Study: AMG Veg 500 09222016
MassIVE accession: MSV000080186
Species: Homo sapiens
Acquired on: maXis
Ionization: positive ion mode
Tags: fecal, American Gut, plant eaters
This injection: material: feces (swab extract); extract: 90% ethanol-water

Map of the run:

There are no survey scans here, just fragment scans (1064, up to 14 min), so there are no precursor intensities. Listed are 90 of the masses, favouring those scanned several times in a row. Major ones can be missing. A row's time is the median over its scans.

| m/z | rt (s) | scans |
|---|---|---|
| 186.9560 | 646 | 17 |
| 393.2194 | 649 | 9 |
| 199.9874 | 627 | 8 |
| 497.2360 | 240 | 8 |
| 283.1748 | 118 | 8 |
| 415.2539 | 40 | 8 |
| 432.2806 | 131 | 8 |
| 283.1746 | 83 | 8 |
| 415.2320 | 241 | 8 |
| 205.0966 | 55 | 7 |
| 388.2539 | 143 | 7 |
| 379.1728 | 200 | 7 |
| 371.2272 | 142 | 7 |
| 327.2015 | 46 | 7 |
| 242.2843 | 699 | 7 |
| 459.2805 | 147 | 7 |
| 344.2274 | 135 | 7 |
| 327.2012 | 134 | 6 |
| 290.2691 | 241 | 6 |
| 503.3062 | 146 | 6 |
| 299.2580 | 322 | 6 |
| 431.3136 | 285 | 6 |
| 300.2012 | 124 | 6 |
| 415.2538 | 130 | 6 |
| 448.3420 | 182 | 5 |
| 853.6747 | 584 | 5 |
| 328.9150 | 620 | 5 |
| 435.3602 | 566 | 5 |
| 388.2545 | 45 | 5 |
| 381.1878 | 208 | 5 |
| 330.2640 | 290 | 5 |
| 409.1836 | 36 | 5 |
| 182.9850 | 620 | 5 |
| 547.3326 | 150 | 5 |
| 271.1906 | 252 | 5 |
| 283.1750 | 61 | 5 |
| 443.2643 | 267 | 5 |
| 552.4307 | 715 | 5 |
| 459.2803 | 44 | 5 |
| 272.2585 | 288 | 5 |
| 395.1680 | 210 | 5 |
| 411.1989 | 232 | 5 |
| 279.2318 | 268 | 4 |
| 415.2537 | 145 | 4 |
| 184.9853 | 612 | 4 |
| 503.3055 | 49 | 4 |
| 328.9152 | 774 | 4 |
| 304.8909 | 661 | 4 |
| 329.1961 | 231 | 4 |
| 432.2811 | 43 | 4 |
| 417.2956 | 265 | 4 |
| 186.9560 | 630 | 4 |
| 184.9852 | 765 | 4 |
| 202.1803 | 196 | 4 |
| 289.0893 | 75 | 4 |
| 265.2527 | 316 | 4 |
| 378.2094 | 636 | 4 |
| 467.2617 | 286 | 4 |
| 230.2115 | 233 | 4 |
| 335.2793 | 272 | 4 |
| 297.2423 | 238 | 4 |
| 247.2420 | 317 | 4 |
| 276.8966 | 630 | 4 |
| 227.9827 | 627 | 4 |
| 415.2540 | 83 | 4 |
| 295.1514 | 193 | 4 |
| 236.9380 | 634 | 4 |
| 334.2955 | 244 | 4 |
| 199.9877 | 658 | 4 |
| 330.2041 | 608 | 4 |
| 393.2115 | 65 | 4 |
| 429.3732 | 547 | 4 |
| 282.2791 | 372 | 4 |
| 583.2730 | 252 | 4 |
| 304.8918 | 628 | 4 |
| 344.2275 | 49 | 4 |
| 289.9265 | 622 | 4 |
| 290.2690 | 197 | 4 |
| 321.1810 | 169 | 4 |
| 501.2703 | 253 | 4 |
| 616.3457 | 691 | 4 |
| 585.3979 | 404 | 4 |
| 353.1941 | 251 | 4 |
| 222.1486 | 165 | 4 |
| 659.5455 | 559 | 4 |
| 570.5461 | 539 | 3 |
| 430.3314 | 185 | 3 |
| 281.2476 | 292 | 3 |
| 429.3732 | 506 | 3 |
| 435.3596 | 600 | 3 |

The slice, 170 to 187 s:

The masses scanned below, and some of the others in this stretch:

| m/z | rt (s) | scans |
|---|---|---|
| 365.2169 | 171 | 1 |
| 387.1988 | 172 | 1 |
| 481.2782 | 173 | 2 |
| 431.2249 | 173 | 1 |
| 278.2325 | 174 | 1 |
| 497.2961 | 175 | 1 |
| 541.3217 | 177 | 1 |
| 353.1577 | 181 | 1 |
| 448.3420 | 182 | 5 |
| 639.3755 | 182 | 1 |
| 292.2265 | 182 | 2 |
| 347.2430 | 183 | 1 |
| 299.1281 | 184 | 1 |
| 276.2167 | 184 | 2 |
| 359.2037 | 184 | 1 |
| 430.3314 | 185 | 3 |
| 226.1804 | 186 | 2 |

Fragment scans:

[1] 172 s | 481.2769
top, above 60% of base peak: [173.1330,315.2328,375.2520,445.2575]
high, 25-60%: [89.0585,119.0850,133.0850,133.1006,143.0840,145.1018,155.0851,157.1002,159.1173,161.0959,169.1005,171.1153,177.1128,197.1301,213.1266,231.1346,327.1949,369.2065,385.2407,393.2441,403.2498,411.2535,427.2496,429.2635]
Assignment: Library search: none. No formula scored well. Low-mass fragments fit 171.1153 C13H15+, 169.1005 C13H13+, 157.1002 C12H13+, 155.0851 C12H11+, 133.1006 C10H13+, 119.0850 C9H11+.

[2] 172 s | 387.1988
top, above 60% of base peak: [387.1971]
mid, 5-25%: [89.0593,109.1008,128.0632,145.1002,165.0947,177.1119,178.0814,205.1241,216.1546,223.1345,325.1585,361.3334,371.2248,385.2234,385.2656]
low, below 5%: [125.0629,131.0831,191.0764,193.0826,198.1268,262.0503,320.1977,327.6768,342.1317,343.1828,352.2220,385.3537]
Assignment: The ion is C17H32NaO8+. This ion alone may not settle the call.

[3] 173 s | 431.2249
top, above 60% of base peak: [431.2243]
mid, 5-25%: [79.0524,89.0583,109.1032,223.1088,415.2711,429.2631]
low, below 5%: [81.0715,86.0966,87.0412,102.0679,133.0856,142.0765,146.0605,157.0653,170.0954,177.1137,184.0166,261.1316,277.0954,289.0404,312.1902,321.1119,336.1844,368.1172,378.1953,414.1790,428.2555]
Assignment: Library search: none. No formula scored well. Low-mass fragments fit 170.0954 C12H12N+, 133.0856 C6H13O3+, 86.0966 C5H12N+. Possible markers: 133.0856 (polyethylene glycol unit), 86.0966 (leucine or isoleucine immonium).

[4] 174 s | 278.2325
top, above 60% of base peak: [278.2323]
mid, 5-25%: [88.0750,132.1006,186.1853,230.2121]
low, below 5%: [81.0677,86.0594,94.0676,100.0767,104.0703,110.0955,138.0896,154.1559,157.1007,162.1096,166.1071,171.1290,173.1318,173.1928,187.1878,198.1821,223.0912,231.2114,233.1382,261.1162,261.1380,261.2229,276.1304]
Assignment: C14H32NO4+; most likely C14H31NO4 as [M+H]+. No structure assigned. A better scan would help confirm this.
Peaks:
- 88.0750 = C4H10NO+
- 104.0703 = C4H10NO2+
- 132.1006 = C6H14NO2+
- 166.1071 = C6H16NO4+
- 186.1853 = C11H24NO+ (loss of C3H8O3)
- 278.2323 = precursor

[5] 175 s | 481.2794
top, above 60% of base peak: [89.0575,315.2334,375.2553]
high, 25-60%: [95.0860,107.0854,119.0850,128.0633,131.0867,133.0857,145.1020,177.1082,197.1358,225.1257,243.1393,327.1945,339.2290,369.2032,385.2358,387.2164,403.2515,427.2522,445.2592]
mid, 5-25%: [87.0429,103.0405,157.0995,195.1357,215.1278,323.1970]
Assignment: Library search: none. No formula scored well. Low-mass fragments fit 133.0857 C6H13O3+, 119.0850 C9H11+, 107.0854 C8H11+, 87.0429 C4H7O2+. Possible markers: 133.0857 (polyethylene glycol unit).

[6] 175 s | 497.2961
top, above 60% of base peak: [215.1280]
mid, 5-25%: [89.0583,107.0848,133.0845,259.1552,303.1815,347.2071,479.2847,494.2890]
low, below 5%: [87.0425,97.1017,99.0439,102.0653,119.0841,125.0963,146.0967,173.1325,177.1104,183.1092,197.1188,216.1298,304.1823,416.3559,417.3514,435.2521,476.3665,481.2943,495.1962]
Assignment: The ion is C23H45O11+. A better scan would help confirm this.

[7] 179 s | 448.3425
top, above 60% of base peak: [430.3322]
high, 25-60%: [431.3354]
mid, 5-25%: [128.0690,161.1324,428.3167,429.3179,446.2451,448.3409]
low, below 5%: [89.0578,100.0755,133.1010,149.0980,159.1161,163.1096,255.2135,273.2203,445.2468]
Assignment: The ion is C27H46NO4+. A better scan would help confirm this.

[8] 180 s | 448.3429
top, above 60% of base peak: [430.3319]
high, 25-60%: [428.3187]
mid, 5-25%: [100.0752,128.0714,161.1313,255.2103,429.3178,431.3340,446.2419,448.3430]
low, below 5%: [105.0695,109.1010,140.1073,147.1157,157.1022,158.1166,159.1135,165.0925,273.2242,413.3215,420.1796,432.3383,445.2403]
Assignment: The ion is C27H46NO4+. A better scan would help confirm this.

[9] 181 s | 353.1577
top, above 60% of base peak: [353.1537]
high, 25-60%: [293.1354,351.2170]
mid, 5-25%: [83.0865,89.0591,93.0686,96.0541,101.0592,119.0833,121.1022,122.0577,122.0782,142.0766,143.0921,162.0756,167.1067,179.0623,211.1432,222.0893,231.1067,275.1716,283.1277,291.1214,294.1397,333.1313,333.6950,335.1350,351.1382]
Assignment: Best ion formula, uncertain: C16H26NaO7+. A better scan would help confirm this.

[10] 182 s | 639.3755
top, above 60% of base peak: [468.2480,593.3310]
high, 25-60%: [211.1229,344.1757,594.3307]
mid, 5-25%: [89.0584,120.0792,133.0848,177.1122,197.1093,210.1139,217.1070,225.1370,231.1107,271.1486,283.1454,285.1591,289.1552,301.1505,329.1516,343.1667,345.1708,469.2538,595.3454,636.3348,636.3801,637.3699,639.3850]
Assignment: C35H51N4O7+; most likely C35H50N4O7 as [M+H]+. No structure assigned. Class: Tetrapyrroles and derivatives. A better scan would help confirm this.
Peaks:
- 211.1229 = C14H15N2+
- 225.1370 = C15H17N2+
- 231.1107 = C13H15N2O2+
- 271.1486 = C9H23N2O7+
- 283.1454 = C22H19+
- 285.1591 = C17H21N2O2+
- 329.1516 = C23H21O2+
- 343.1667 = C24H23O2+
- 468.2480 = C26H34N3O5+
- 593.3310 = C33H45N4O6+ (loss of C2H6O)
- 595.3454 = C33H47N4O6+ (loss of C2H4O)

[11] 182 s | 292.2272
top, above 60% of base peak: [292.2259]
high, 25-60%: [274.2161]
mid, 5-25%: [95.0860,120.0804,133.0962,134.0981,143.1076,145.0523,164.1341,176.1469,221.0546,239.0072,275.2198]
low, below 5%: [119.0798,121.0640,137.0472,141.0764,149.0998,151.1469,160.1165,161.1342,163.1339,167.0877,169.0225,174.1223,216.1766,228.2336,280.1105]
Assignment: The ion is C18H30NO2+.

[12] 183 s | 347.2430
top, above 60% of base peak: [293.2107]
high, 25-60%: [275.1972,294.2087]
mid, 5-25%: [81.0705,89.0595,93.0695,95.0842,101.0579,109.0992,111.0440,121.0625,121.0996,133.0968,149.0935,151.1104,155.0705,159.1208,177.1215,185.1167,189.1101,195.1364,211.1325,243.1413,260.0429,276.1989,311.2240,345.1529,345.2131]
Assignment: C18H35O6+; most likely C18H34O6 as [M+H]+. No structure assigned. Some main peaks are unassigned, so the spectrum may be mixed.

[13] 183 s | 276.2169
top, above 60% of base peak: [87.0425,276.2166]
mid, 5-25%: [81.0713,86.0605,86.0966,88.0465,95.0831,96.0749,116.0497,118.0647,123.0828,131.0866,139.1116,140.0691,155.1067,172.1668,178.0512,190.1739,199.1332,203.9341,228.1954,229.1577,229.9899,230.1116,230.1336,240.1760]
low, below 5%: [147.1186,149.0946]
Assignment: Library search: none. No formula scored well. Low-mass fragments fit 86.0966 C5H12N+.

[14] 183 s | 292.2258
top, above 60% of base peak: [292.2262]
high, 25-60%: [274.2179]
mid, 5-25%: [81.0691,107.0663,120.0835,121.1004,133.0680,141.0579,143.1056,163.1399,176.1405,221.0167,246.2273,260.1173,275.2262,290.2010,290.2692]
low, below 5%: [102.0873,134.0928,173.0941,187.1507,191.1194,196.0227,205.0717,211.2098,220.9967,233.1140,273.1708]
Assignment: The ion is C18H30NO2+. A better scan would help confirm this.

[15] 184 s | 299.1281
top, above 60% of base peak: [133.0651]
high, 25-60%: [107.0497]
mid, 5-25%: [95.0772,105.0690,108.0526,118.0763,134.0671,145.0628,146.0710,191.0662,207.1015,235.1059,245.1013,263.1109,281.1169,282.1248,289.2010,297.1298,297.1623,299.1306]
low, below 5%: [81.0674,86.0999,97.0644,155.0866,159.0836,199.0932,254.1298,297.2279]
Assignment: Likely Enterolactone, O=C1OCC(Cc2cccc(O)c2)C1Cc1cccc(O)c1 or a close isomer (C18H18O4, [M+H]+). A better scan would help confirm this.
Structure candidates for C18H18O4 [M+H]+, most likely first:
- Enterolactone, O=C1OCC(Cc2cccc(O)c2)C1Cc1cccc(O)c1 (0.32)
- 3,4-bis[(4-hydroxyphenyl)methyl]oxolan-2-one, O=C1OCC(Cc2ccc(O)cc2)C1Cc1ccc(O)cc1 (0.06)
- other (0.62)
Peaks:
- 97.0644 = C6H9O+
- 105.0690 = C8H9+
- 133.0651 = C9H9O+
- 207.1015 = C12H15O3+ (loss of C6H4O)
- 281.1169 = C18H17O3+ (loss of H2O)

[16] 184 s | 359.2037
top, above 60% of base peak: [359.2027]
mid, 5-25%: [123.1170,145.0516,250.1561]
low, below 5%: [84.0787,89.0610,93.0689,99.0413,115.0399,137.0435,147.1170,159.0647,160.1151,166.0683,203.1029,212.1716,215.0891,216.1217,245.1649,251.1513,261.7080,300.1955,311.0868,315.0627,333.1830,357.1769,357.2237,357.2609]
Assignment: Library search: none. No formula scored well. Low-mass fragments fit 123.1170 C9H15+, 93.0689 C7H9+.

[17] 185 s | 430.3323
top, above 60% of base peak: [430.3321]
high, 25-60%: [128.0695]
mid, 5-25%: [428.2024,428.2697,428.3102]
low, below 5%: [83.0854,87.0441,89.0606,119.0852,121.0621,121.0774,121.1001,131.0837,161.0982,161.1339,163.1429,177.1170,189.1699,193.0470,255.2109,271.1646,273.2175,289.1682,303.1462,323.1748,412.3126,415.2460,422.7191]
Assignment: Best ion formula, uncertain: C27H44NO3+.

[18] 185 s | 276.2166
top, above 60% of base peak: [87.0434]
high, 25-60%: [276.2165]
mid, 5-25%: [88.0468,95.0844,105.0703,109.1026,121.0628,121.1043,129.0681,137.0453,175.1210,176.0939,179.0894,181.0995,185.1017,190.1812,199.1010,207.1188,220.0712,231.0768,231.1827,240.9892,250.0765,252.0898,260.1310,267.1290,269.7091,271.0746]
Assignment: Best ion formula, uncertain: C14H30NO4+.

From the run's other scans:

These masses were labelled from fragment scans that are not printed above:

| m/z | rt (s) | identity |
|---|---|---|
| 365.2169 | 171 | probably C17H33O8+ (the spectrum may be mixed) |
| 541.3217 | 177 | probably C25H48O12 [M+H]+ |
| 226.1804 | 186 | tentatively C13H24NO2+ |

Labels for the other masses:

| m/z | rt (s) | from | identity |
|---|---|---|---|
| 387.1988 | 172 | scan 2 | probably C17H32NaO8+ |
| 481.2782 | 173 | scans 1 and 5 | unknown |
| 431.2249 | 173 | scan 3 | unknown |
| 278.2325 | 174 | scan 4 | probably C14H31NO4 [M+H]+ |
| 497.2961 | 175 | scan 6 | probably C23H45O11+ |
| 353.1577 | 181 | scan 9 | tentatively C16H26NaO7+ |
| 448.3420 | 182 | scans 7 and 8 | probably C27H46NO4+ |
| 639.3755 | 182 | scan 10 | probably C35H50N4O7 [M+H]+ |
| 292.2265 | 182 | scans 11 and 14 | probably C18H30NO2+ |
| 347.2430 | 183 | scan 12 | probably C18H34O6 [M+H]+ (the spectrum may be mixed) |
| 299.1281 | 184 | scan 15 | likely Enterolactone or an isomer, C18H18O4 [M+H]+ |
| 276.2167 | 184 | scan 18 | tentatively C14H30NO4+ |
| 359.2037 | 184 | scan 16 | unknown |
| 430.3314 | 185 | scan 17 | tentatively C27H44NO3+ |